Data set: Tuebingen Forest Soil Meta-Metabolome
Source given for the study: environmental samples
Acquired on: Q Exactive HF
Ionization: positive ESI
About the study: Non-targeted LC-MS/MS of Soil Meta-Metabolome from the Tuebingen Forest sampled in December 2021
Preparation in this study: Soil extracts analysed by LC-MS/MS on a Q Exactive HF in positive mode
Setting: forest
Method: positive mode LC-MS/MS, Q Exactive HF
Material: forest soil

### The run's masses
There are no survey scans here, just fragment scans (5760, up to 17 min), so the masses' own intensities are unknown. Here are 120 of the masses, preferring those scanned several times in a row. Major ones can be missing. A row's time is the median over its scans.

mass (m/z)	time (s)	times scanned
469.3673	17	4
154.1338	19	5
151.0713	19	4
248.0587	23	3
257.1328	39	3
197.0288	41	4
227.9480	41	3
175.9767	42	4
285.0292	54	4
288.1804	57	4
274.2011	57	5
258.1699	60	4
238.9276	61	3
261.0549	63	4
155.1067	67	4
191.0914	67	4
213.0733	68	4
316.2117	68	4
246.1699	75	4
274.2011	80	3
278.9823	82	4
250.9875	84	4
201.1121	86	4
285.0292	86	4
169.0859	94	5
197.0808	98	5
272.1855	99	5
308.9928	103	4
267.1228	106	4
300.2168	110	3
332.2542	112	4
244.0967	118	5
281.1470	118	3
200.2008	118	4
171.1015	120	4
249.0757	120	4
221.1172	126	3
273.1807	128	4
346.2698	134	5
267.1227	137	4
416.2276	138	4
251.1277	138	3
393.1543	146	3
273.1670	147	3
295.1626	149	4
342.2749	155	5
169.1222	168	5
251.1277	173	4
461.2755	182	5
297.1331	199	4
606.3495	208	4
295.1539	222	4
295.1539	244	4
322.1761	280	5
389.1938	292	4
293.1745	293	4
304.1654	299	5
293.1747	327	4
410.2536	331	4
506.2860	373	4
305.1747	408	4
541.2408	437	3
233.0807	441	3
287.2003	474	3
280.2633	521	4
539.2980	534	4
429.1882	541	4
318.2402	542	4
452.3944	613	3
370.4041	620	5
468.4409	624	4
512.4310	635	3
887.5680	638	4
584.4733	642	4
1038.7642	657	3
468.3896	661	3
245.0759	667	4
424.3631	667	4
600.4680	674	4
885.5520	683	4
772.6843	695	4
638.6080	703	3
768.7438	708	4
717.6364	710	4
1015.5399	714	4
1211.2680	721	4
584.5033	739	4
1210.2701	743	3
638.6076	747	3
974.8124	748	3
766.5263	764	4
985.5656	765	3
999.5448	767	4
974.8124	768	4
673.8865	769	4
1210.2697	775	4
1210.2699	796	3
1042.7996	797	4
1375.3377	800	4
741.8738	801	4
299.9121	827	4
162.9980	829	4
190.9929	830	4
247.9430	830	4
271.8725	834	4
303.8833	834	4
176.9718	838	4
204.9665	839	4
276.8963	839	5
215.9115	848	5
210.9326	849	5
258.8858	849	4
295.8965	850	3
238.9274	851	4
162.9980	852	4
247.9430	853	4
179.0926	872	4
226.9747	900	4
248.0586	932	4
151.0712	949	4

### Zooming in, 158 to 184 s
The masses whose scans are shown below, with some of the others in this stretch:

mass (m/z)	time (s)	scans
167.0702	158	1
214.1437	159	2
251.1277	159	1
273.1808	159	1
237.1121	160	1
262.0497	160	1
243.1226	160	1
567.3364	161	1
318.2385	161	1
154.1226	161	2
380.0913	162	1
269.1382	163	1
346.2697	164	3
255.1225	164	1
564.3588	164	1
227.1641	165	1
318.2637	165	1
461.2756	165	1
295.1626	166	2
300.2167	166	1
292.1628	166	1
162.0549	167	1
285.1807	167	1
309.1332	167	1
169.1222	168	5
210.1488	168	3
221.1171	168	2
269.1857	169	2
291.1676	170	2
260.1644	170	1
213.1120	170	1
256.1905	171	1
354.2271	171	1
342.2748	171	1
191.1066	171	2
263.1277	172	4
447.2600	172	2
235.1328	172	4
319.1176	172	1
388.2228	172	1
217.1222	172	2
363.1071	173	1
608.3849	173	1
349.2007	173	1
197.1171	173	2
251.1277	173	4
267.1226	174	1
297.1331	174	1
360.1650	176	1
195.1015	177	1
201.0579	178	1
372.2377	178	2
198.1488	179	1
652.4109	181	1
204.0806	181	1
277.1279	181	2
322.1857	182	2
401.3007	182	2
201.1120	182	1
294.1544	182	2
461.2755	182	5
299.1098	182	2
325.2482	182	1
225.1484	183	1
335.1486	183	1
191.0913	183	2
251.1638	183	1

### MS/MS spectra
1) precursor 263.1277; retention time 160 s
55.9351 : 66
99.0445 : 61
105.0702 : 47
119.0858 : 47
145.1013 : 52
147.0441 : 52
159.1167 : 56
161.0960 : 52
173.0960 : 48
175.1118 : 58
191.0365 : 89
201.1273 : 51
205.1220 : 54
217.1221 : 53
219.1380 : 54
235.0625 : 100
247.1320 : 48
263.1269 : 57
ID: C15H19O4+; most likely C15H18O4 as [M+H]+. No structure assigned.
Assigned peaks: 263.1269: precursor | 219.1380: C14H19O2+ (CO2 lost) | 217.1221: C14H17O2+ (CH2O2 lost) | 205.1220: C13H17O2+ (C2H2O2 lost) | 201.1273: C14H17O+ (CH2O3 lost) | 175.1118: C12H15O+ (C3H4O3 lost) | 173.0960: C12H13O+ (C3H6O3 lost) | 161.0960: C11H13O+ (C4H6O3 lost) | 147.0441: C9H7O2+ (C6H12O2 lost) | 119.0858: C9H11+ (C6H8O4 lost) | 105.0702: C8H9+ (C7H10O4 lost) | 99.0445: C5H7O2+ (C10H12O2 lost)

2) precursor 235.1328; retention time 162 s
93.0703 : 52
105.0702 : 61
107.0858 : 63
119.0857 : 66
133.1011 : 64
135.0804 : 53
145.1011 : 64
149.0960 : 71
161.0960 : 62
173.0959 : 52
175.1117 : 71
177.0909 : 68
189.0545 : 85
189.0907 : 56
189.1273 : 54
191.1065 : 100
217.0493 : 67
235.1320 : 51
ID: C14H19O3+; most likely C14H18O3 as [M+H]+. No structure assigned.
Assigned peaks: 235.1320: precursor | 191.1065: C12H15O2+ (C2H4O lost) | 189.1273: C13H17O+ (CH2O2 lost) | 189.0907: C12H13O2+ (C2H6O lost) | 177.0909: C11H13O2+ (C3H6O lost) | 175.1117: C12H15O+ (C2H4O2 lost) | 173.0959: C12H13O+ (C2H6O2 lost) | 161.0960: C11H13O+ (C3H6O2 lost) | 119.0857: C9H11+ (C5H8O3 lost) | 107.0858: C8H11+ (C6H8O3 lost) | 105.0702: C8H9+ (C6H10O3 lost) | 93.0703: C7H9+ (C7H10O3 lost)

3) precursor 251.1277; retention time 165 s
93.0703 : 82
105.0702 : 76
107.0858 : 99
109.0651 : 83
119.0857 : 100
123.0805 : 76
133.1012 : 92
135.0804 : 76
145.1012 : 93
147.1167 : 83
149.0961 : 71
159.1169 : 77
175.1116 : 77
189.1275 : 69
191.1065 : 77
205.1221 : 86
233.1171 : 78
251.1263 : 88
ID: Level 3: related to the [M+H-2H2O]+ ion of Dihydroartemisinin, CC1CCC2C(C)C(O)OC3OC4(C)CCC1C32OO4, with +O -CH2 (+1.9793 Da). (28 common, 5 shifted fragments) That gives C14H19O4+. Treat the relationship as a lead only.
Assigned peaks: 251.1263: precursor | 233.1171: C14H17O3+ (H2O lost) | 205.1221: C13H17O2+ (CH2O2 lost) | 191.1065: C12H15O2+ (C2H4O2 lost) | 189.1275: C13H17O+ (CH2O3 lost) | 175.1116: C12H15O+ (C2H4O3 lost) | 147.1167: C11H15+ (C3H4O4 lost) | 119.0857: C9H11+ (C5H8O4 lost) | 109.0651: C7H9O+ (C7H10O3 lost) | 107.0858: C8H11+ (C6H8O4 lost) | 105.0702: C8H9+ (C6H10O4 lost) | 93.0703: C7H9+ (C7H10O4 lost)

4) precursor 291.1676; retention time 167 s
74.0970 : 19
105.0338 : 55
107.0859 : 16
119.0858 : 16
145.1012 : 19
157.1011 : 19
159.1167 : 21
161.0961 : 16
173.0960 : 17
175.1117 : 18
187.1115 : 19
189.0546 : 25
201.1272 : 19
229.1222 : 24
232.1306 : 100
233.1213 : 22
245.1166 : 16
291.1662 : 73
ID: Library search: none. No formula scored well. Fragments with one fitting formula: 119.0858 C9H11+, 107.0859 C8H11+, 74.0970 C4H12N+.

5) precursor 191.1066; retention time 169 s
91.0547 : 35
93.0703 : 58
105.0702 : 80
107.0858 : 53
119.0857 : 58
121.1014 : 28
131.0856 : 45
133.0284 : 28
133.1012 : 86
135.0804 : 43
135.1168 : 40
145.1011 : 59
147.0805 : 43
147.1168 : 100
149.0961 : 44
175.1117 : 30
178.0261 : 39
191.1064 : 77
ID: Composition C12H15O2+; not identified further.
Assigned peaks: 191.1064: precursor | 147.1168: C11H15+ (CO2 lost) | 135.1168: C10H15+ (C2O2 lost) | 133.0284: C8H5O2+ (C4H10 lost) | 119.0857: C9H11+ (C3H4O2 lost) | 107.0858: C8H11+ (C4H4O2 lost) | 105.0702: C8H9+ (C4H6O2 lost) | 93.0703: C7H9+ (C5H6O2 lost) | 91.0547: C7H7+ (C5H8O2 lost)

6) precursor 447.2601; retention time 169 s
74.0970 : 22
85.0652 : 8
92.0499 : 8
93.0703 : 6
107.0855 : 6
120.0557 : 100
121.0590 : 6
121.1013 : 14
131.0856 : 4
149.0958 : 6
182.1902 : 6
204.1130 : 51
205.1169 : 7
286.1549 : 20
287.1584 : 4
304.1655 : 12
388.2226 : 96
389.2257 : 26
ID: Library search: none. No formula scored well. Fragments with one fitting formula: 120.0557 C6H6N3+, 107.0855 C8H11+, 93.0703 C7H9+, 92.0499 C6H6N+, 85.0652 C5H9O+, 74.0970 C4H12N+.

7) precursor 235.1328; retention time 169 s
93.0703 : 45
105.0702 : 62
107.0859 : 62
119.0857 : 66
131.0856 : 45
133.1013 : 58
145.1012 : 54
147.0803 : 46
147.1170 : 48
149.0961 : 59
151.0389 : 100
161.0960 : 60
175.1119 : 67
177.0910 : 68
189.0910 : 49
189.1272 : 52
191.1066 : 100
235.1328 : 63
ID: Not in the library, but it fragments like Eremofortin B (C=C(C)C1CC2(C)C(=CC1=O)C1OC1C(O)C2C) offset by -14.0157 = -CH2. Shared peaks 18, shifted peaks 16. That gives C14H18O3 ([M+H]+). Treat the relationship as a lead only.
Assigned peaks: 235.1328: precursor | 191.1066: C12H15O2+ (C2H4O lost) | 189.1272: C13H17O+ (CH2O2 lost) | 189.0910: C12H13O2+ (C2H6O lost) | 177.0910: C11H13O2+ (C3H6O lost) | 175.1119: C12H15O+ (C2H4O2 lost) | 161.0960: C11H13O+ (C3H6O2 lost) | 147.1170: C11H15+ (C3H4O3 lost) | 119.0857: C9H11+ (C5H8O3 lost) | 107.0859: C8H11+ (C6H8O3 lost) | 105.0702: C8H9+ (C6H10O3 lost) | 93.0703: C7H9+ (C7H10O3 lost)

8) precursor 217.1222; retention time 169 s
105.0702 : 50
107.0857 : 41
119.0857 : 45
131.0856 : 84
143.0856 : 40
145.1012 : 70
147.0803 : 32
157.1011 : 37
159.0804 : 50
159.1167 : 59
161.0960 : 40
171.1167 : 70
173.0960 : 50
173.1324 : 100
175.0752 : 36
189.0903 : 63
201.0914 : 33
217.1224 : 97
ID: Composition C14H17O2+; not identified further.
Assigned peaks: 217.1224: precursor | 201.0914: C13H13O2+ (CH4 lost) | 175.0752: C11H11O2+ (C3H6 lost) | 173.1324: C13H17+ (CO2 lost) | 173.0960: C12H13O+ (C2H4O lost) | 171.1167: C13H15+ (CH2O2 lost) | 161.0960: C11H13O+ (C3H4O lost) | 159.0804: C11H11O+ (C3H6O lost) | 157.1011: C12H13+ (C2H4O2 lost) | 143.0856: C11H11+ (C3H6O2 lost) | 119.0857: C9H11+ (C5H6O2 lost) | 107.0857: C8H11+ (C6H6O2 lost) | 105.0702: C8H9+ (C6H8O2 lost)

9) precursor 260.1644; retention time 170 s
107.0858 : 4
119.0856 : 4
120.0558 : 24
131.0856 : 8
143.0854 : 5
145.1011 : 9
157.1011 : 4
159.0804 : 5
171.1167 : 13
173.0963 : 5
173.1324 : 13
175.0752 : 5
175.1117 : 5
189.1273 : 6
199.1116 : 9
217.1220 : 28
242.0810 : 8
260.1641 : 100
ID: Composition C16H22NO2+; not identified further.
Assigned peaks: 260.1641: precursor | 217.1220: C14H17O2+ (C2H5N lost) | 199.1116: C14H15O+ (C2H7NO lost) | 189.1273: C13H17O+ (C3H5NO lost) | 175.1117: C12H15O+ (C4H7NO lost) | 175.0752: C11H11O2+ (C5H11N lost) | 173.1324: C13H17+ (C3H5NO2 lost) | 173.0963: C12H13O+ (C4H9NO lost) | 171.1167: C13H15+ (C3H7NO2 lost) | 159.0804: C11H11O+ (C5H11NO lost) | 157.1011: C12H13+ (C4H9NO2 lost) | 143.0854: C11H11+ (C5H11NO2 lost) | 119.0856: C9H11+ (C7H11NO2 lost) | 107.0858: C8H11+ (C8H11NO2 lost)

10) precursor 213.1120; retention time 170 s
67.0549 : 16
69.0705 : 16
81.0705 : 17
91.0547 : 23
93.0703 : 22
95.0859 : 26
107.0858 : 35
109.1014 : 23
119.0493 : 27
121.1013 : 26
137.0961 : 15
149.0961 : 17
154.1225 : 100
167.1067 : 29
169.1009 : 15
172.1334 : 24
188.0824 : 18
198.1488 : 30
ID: Composition C11H17O4+; not identified further.
Assigned peaks: 167.1067: C10H15O2+ (CH2O2 lost) | 137.0961: C9H13O+ (C2H4O3 lost) | 119.0493: C8H7O+ | 109.1014: C8H13+ (C3H4O4 lost) | 107.0858: C8H11+ (C3H6O4 lost) | 95.0859: C7H11+ (C4H6O4 lost) | 93.0703: C7H9+ (C4H8O4 lost) | 91.0547: C7H7+ (C4H10O4 lost) | 81.0705: C6H9+ (C5H8O4 lost) | 69.0705: C5H9+ (C6H8O4 lost) | 67.0549: C5H7+ (C6H10O4 lost)

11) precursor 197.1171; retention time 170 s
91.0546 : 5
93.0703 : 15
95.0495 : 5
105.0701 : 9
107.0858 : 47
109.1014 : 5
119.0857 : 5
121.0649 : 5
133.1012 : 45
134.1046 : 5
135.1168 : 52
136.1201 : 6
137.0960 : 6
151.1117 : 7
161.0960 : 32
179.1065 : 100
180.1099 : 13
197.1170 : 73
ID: [M+H]+, C11H16O3, CC1(C)CC(O)CC2(C)OC(=O)C=C12, Loliolide [level 2].
Assigned peaks: 197.1170: precursor | 179.1065: C11H15O2+ (H2O lost) | 161.0960: C11H13O+ (2 H2O lost) | 151.1117: C10H15O+ (CH2O2 lost) | 137.0960: C9H13O+ (C2H4O2 lost) | 135.1168: C10H15+ (CH2O3 lost) | 121.0649: C8H9O+ (C3H8O2 lost) | 119.0857: C9H11+ (C2H6O3 lost) | 109.1014: C8H13+ (C3H4O3 lost) | 107.0858: C8H11+ (C3H6O3 lost) | 105.0701: C8H9+ (C3H8O3 lost) | 95.0495: C6H7O+ (C5H10O2 lost) | 93.0703: C7H9+ (C4H8O3 lost) | 91.0546: C7H7+ (C4H10O3 lost)

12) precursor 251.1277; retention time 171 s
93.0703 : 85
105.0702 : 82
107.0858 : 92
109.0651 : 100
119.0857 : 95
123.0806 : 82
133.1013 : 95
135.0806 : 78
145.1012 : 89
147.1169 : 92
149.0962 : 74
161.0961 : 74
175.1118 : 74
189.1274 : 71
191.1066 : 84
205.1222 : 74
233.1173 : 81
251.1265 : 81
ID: Level 3: related to the [M+H-2H2O]+ ion of Dihydroartemisinin, CC1CCC2C(C)C(O)OC3OC4(C)CCC1C32OO4, with +O -CH2 (+1.9793 Da). (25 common, 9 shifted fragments) That gives C14H19O4+. Treat the relationship as a lead only.
Assigned peaks: 251.1265: precursor | 233.1173: C14H17O3+ (H2O lost) | 205.1222: C13H17O2+ (CH2O2 lost) | 191.1066: C12H15O2+ (C2H4O2 lost) | 189.1274: C13H17O+ (CH2O3 lost) | 175.1118: C12H15O+ (C2H4O3 lost) | 161.0961: C11H13O+ (C3H6O3 lost) | 147.1169: C11H15+ (C3H4O4 lost) | 119.0857: C9H11+ (C5H8O4 lost) | 109.0651: C7H9O+ (C7H10O3 lost) | 107.0858: C8H11+ (C6H8O4 lost) | 105.0702: C8H9+ (C6H10O4 lost) | 93.0703: C7H9+ (C7H10O4 lost)

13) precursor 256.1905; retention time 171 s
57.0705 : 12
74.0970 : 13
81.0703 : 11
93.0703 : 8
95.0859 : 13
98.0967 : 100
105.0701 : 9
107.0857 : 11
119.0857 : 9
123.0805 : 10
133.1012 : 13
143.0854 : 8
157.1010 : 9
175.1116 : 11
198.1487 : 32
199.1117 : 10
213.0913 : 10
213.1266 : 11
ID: Composition C14H26NO3+; not identified further.
Assigned peaks: 198.1487: C11H20NO2+ (C3H6O lost) | 175.1116: C12H15O+ | 157.1010: C12H13+ | 143.0854: C11H11+ | 119.0857: C9H11+ | 107.0857: C8H11+ (C6H15NO3 lost) | 105.0701: C8H9+ | 98.0967: C6H12N+ (C8H14O3 lost) | 95.0859: C7H11+ (C7H15NO3 lost) | 93.0703: C7H9+ (C7H17NO3 lost) | 81.0703: C6H9+ (C8H17NO3 lost) | 74.0970: C4H12N+ (C10H14O3 lost) | 57.0705: C4H9+ (C10H17NO3 lost)

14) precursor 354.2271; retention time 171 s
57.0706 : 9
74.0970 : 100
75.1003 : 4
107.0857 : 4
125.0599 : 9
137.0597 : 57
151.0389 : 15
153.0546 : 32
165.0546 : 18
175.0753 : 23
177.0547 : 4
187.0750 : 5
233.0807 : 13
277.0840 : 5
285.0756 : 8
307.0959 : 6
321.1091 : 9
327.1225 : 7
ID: Composition C19H32NO5+; not identified further.
Assigned peaks: 187.0750: C12H11O2+ | 177.0547: C10H9O3+ | 175.0753: C11H11O2+ | 165.0546: C9H9O3+ (C10H23NO2 lost) | 153.0546: C8H9O3+ | 151.0389: C8H7O3+ | 137.0597: C8H9O2+ | 125.0599: C7H9O2+ | 57.0706: C4H9+

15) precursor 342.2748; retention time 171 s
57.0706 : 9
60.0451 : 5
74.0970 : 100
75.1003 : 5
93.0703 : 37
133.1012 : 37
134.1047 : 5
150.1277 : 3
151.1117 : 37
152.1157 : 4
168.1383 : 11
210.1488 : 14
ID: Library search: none. Formula candidates: C18H36N3O3+ 0.60. Top candidate: [M+H]+ of C18H35N3O3. Assuming C18H36N3O3+: assigned product ions: 210.1488 C12H20NO2+, 168.1383 C10H18NO+, 151.1117 C10H15O+, 93.0703 C7H9+, 74.0970 C4H12N+, 60.0451 C2H6NO+, 57.0706 C4H9+.

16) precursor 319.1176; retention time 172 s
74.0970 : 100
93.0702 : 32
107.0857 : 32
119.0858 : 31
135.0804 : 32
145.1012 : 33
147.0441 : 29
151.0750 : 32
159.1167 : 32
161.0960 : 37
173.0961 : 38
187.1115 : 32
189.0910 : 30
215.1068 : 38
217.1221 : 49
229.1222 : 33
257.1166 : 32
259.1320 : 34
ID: Tentative composition C17H19O6+.
Assigned peaks: 229.1222: C15H17O2+ (C2H2O4 lost) | 217.1221: C14H17O2+ (C3H2O4 lost) | 215.1068: C14H15O2+ (C3H4O4 lost) | 189.0910: C12H13O2+ (C5H6O4 lost) | 187.1115: C13H15O+ (C4H4O5 lost) | 173.0961: C12H13O+ (C5H6O5 lost) | 161.0960: C11H13O+ (C6H6O5 lost) | 151.0750: C9H11O2+ (C8H8O4 lost) | 147.0441: C9H7O2+ (C8H12O4 lost) | 119.0858: C9H11+ | 107.0857: C8H11+ | 93.0702: C7H9+

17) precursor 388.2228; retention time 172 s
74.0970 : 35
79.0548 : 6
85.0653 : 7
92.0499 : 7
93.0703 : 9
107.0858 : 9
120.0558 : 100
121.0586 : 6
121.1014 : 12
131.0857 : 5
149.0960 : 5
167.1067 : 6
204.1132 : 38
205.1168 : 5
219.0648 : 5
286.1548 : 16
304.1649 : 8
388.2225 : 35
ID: Tentative composition C21H30N3O4+.
Ranked candidates for C21H29N3O4 [M+H]+: diethyl 2-[6-(benzotriazol-1-yl)oct-7-enyl]propanedioate, C=CC(CCCCCC(C(=O)OCC)C(=O)OCC)n1nnc2ccccc21 0.37 | O=C(O)CCCC=CCC1C2CCC(O2)C1CNNC(=O)Nc1ccccc1 0.08 | not listed 0.55
Assigned peaks: 388.2225: precursor | 286.1548: C16H20N3O2+ (C5H10O2 lost) | 219.0648: C12H11O4+ (C9H19N3 lost) | 204.1132: C11H14N3O+ (C10H16O3 lost) | 167.1067: C10H15O2+ | 120.0558: C6H6N3+ | 107.0858: C8H11+ | 93.0703: C7H9+ | 92.0499: C6H6N+ | 85.0653: C5H9O+ | 79.0548: C6H7+ | 74.0970: C4H12N+

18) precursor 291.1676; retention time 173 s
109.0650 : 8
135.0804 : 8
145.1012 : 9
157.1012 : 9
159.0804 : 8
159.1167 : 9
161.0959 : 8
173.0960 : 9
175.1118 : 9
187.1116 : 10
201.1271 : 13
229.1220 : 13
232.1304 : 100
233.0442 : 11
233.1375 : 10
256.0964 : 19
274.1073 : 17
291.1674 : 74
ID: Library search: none. No formula scored well. Fragments with one fitting formula: 109.0650 C7H9O+.

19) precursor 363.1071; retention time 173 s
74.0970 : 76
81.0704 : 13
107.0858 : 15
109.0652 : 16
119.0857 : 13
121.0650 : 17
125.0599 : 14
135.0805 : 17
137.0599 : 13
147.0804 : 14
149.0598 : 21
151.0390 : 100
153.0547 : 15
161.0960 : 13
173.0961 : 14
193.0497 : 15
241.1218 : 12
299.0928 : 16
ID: Tentative composition C18H19O8+.
Assigned peaks: 299.0928: C17H15O5+ (CH2O2 + H2O lost) | 193.0497: C10H9O4+ (C8H10O4 lost) | 173.0961: C12H13O+ (C6H6O7 lost) | 161.0960: C11H13O+ | 153.0547: C8H9O3+ | 151.0390: C8H7O3+ | 149.0598: C9H9O2+ | 137.0599: C8H9O2+ | 125.0599: C7H9O2+ | 121.0650: C8H9O+ | 119.0857: C9H11+ | 109.0652: C7H9O+ | 107.0858: C8H11+ | 81.0704: C6H9+

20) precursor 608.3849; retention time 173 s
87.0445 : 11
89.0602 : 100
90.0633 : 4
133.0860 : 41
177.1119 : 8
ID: C26H54O14, [M+NH4]+: HO-PEG13-OH or an isomer (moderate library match). OCCOCCOCCOCCOCCOCCOCCOCCOCCOCCOCCOCCOCCO.
Assigned peaks: 177.1119: C8H17O4+ | 89.0602: C4H9O2+ | 87.0445: C4H7O2+

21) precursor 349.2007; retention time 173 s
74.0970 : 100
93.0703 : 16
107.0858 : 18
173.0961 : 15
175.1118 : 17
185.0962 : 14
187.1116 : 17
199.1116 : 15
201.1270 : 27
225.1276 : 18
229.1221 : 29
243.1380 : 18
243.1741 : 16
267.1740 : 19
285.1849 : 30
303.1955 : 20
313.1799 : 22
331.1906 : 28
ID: C20H29O5+; most likely C20H28O5 as [M+H]+. No structure assigned.
Ranked candidates for C20H28O5 [M+H]+: CC(C)C12C=C3C(O)CC4C5(C)CCC(OC5=O)C4(C)C3(CC1)OO2 0.06 | Tricholomalide A, C=C1COC2C3C(=O)CC(C(C)C)C3(C)CC3OC(=O)CC3(C)C12O 0.05 | Tricholomalide B, C=C(CO)C1(O)C=C2C(=O)CC(C(C)C)C2(C)CC2OC(=O)CC21C 0.04 | not listed 0.85
Assigned peaks: 331.1906: C20H27O4+ (H2O lost) | 313.1799: C20H25O3+ (2 H2O lost) | 303.1955: C19H27O3+ (CH2O2 lost) | 285.1849: C19H25O2+ (CH2O2 + H2O lost) | 267.1740: C19H23O+ | 243.1741: C17H23O+ (C3H6O4 lost) | 243.1380: C16H19O2+ (C4H10O3 lost) | 229.1221: C15H17O2+ (C5H12O3 lost) | 201.1270: C14H17O+ (C6H12O4 lost) | 199.1116: C14H15O+ (C6H14O4 lost) | 187.1116: C13H15O+ (C7H14O4 lost) | 185.0962: C13H13O+ (C7H16O4 lost) | 175.1118: C12H15O+ (C8H14O4 lost) | 173.0961: C12H13O+ (C8H16O4 lost) | 107.0858: C8H11+ | 93.0703: C7H9+

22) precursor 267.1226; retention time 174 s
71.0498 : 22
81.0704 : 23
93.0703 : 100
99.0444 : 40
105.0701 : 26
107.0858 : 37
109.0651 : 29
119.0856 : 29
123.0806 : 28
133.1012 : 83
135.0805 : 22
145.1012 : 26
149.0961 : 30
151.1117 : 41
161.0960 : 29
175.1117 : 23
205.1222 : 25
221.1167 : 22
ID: C14H19O5+; most likely C14H18O5 as [M+H]+. No structure assigned.
Assigned peaks: 205.1222: C13H17O2+ (CH2O3 lost) | 175.1117: C12H15O+ (C2H4O4 lost) | 161.0960: C11H13O+ (C3H6O4 lost) | 151.1117: C10H15O+ (C4H4O4 lost) | 119.0856: C9H11+ (C5H8O5 lost) | 109.0651: C7H9O+ (C7H10O4 lost) | 107.0858: C8H11+ (C6H8O5 lost) | 105.0701: C8H9+ (C6H10O5 lost) | 99.0444: C5H7O2+ (C9H12O3 lost) | 93.0703: C7H9+ (C7H10O5 lost) | 81.0704: C6H9+ (C8H10O5 lost) | 71.0498: C4H7O+ (C10H12O4 lost)

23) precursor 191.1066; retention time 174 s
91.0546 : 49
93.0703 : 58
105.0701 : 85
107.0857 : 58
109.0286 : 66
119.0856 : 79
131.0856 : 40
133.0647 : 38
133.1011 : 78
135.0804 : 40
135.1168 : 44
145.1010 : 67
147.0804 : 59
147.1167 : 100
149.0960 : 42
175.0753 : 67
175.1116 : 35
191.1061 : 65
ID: Composition C12H15O2+; not identified further.
Assigned peaks: 191.1061: precursor | 175.0753: C11H11O2+ (CH4 lost) | 147.1167: C11H15+ (CO2 lost) | 135.1168: C10H15+ (C2O2 lost) | 133.0647: C9H9O+ (C3H6O lost) | 119.0856: C9H11+ (C3H4O2 lost) | 109.0286: C6H5O2+ (C6H10 lost) | 107.0857: C8H11+ (C4H4O2 lost) | 105.0701: C8H9+ (C4H6O2 lost) | 93.0703: C7H9+ (C5H6O2 lost) | 91.0546: C7H7+ (C5H8O2 lost)

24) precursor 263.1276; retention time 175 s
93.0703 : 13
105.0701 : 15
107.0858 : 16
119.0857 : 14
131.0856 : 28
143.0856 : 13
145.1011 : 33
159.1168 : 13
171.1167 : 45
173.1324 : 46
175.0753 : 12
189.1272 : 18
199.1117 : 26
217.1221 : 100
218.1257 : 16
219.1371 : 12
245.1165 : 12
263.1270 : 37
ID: Composition C15H19O4+; not identified further.
Assigned peaks: 263.1270: precursor | 217.1221: C14H17O2+ (CH2O2 lost) | 199.1117: C14H15O+ (CH2O2 + H2O lost) | 189.1272: C13H17O+ (C2H2O3 lost) | 175.0753: C11H11O2+ (C4H8O2 lost) | 173.1324: C13H17+ (C2H2O4 lost) | 171.1167: C13H15+ (C2H4O4 lost) | 143.0856: C11H11+ (C4H8O4 lost) | 119.0857: C9H11+ (C6H8O4 lost) | 107.0858: C8H11+ (C7H8O4 lost) | 105.0701: C8H9+ (C7H10O4 lost) | 93.0703: C7H9+ (C8H10O4 lost)

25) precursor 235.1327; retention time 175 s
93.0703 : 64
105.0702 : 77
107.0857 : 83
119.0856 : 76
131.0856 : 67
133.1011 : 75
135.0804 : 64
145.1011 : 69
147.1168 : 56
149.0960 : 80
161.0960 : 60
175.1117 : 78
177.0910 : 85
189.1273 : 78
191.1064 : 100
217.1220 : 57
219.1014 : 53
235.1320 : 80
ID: Composition C14H19O3+; not identified further.
Assigned peaks: 235.1320: precursor | 219.1014: C13H15O3+ (CH4 lost) | 217.1220: C14H17O2+ (H2O lost) | 191.1064: C12H15O2+ (C2H4O lost) | 189.1273: C13H17O+ (CH2O2 lost) | 177.0910: C11H13O2+ (C3H6O lost) | 175.1117: C12H15O+ (C2H4O2 lost) | 161.0960: C11H13O+ (C3H6O2 lost) | 147.1168: C11H15+ (C3H4O3 lost) | 119.0856: C9H11+ (C5H8O3 lost) | 107.0857: C8H11+ (C6H8O3 lost) | 105.0702: C8H9+ (C6H10O3 lost) | 93.0703: C7H9+ (C7H10O3 lost)

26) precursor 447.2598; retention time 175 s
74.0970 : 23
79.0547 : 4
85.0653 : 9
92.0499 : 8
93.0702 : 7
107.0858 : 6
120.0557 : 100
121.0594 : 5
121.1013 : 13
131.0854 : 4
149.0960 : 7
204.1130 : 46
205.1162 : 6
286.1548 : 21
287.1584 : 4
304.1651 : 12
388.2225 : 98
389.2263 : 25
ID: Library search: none. No formula scored well. Fragments with one fitting formula: 120.0557 C6H6N3+, 107.0858 C8H11+, 93.0702 C7H9+, 92.0499 C6H6N+, 85.0653 C5H9O+, 74.0970 C4H12N+.

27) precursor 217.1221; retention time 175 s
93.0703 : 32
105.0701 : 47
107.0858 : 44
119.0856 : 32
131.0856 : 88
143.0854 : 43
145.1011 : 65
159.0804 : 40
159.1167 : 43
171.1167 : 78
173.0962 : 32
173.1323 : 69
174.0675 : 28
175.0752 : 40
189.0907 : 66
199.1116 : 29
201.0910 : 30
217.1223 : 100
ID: Composition C14H17O2+; not identified further.
Assigned peaks: 217.1223: precursor | 201.0910: C13H13O2+ (CH4 lost) | 199.1116: C14H15O+ (H2O lost) | 189.0907: C12H13O2+ (C2H4 lost) | 175.0752: C11H11O2+ (C3H6 lost) | 174.0675: C11H10O2+• | 173.1323: C13H17+ (CO2 lost) | 173.0962: C12H13O+ (C2H4O lost) | 171.1167: C13H15+ (CH2O2 lost) | 159.0804: C11H11O+ (C3H6O lost) | 143.0854: C11H11+ (C3H6O2 lost) | 119.0856: C9H11+ (C5H6O2 lost) | 107.0858: C8H11+ (C6H6O2 lost) | 105.0701: C8H9+ (C6H8O2 lost) | 93.0703: C7H9+ (C7H8O2 lost)

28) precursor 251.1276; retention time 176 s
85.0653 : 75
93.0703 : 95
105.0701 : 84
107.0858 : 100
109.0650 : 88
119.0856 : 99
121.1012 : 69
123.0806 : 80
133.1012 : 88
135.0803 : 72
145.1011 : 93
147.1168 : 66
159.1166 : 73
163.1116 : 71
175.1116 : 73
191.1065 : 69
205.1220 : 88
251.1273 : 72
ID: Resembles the [M+H-2H2O]+ spectrum of Dihydroartemisinin (CC1CCC2C(C)C(O)OC3OC4(C)CCC1C32OO4, m/z 249.1485); the precursor differs by +O -CH2. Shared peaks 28, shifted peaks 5. That gives C14H19O4+. The formula is firmer than the structure.
Assigned peaks: 251.1273: precursor | 205.1220: C13H17O2+ (CH2O2 lost) | 191.1065: C12H15O2+ (C2H4O2 lost) | 175.1116: C12H15O+ (C2H4O3 lost) | 163.1116: C11H15O+ (C3H4O3 lost) | 147.1168: C11H15+ (C3H4O4 lost) | 119.0856: C9H11+ (C5H8O4 lost) | 109.0650: C7H9O+ (C7H10O3 lost) | 107.0858: C8H11+ (C6H8O4 lost) | 105.0701: C8H9+ (C6H10O4 lost) | 93.0703: C7H9+ (C7H10O4 lost)

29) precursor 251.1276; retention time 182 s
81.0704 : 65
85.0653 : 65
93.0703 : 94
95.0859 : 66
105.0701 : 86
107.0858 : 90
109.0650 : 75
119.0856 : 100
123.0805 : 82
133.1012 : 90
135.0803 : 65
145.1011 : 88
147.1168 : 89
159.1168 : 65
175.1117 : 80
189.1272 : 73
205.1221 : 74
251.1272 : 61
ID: Composition C14H19O4+; not identified further.
Assigned peaks: 251.1272: precursor | 205.1221: C13H17O2+ (CH2O2 lost) | 189.1272: C13H17O+ (CH2O3 lost) | 175.1117: C12H15O+ (C2H4O3 lost) | 147.1168: C11H15+ (C3H4O4 lost) | 119.0856: C9H11+ (C5H8O4 lost) | 109.0650: C7H9O+ (C7H10O3 lost) | 107.0858: C8H11+ (C6H8O4 lost) | 105.0701: C8H9+ (C6H10O4 lost) | 95.0859: C7H11+ (C7H8O4 lost) | 93.0703: C7H9+ (C7H10O4 lost) | 85.0653: C5H9O+ (C9H10O3 lost) | 81.0704: C6H9+ (C8H10O4 lost)

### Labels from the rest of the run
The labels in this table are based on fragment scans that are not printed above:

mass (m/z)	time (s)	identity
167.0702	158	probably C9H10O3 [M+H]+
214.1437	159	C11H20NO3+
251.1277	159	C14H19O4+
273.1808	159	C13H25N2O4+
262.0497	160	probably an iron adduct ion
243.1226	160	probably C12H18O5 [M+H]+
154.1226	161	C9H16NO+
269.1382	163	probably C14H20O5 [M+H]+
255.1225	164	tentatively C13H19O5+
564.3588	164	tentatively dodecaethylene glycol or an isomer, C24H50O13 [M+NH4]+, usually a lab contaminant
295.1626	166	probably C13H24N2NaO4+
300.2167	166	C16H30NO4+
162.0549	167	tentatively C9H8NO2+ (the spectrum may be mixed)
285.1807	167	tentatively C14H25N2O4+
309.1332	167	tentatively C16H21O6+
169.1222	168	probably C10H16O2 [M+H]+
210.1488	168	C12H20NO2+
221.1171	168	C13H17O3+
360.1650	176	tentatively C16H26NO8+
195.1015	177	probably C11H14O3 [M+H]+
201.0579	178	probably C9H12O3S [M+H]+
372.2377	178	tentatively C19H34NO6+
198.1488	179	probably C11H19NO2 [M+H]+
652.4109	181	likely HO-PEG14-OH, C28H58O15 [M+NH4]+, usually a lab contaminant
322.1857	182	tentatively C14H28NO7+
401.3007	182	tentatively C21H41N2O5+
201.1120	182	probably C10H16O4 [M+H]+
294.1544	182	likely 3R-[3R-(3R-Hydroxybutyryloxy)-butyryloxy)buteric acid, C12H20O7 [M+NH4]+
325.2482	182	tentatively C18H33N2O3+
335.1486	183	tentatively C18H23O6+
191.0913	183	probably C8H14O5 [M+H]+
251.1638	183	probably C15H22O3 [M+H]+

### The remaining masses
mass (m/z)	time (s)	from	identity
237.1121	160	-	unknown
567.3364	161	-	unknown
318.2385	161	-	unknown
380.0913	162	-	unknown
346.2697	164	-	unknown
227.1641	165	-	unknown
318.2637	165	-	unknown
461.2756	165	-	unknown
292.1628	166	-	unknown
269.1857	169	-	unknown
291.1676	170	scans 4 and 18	unknown
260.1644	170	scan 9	C16H22NO2+
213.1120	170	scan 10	C11H17O4+
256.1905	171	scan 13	C14H26NO3+
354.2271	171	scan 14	C19H32NO5+
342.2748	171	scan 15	unknown
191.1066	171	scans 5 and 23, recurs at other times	C12H15O2+ (perhaps background, or a peak's tail)
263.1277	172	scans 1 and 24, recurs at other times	probably C15H18O4 [M+H]+ (perhaps background, or a peak's tail)
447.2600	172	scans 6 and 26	unknown
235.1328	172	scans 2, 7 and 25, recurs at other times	probably C14H18O3 [M+H]+ (perhaps background, or a peak's tail)
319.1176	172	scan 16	tentatively C17H19O6+
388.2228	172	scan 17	tentatively C21H30N3O4+
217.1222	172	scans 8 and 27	C14H17O2+
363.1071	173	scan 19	tentatively C18H19O8+
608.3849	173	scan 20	tentatively HO-PEG13-OH or an isomer, C26H54O14 [M+NH4]+, usually a lab contaminant
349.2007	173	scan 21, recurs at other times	probably C20H28O5 [M+H]+ (perhaps background, or a peak's tail)
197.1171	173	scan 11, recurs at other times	putatively Loliolide, C11H16O3 [M+H]+ (perhaps background, or a peak's tail)
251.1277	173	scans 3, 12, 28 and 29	C14H19O4+
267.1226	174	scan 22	probably C14H18O5 [M+H]+
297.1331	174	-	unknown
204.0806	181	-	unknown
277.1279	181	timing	probably [M+H]+ of the molecule that gives 294.1544 (C12H20O7)
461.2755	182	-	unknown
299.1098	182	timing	probably [M+Na]+ of the molecule that gives 294.1544 (C12H20O7)
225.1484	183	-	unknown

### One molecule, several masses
- At 182 s, 3 masses probably come from one molecule, likely 3R-[3R-(3R-Hydroxybutyryloxy)-butyryloxy)buteric acid (C12H20O7): 294.1544 [M+NH4]+, 277.1279 [M+H]+ and 299.1098 [M+Na]+.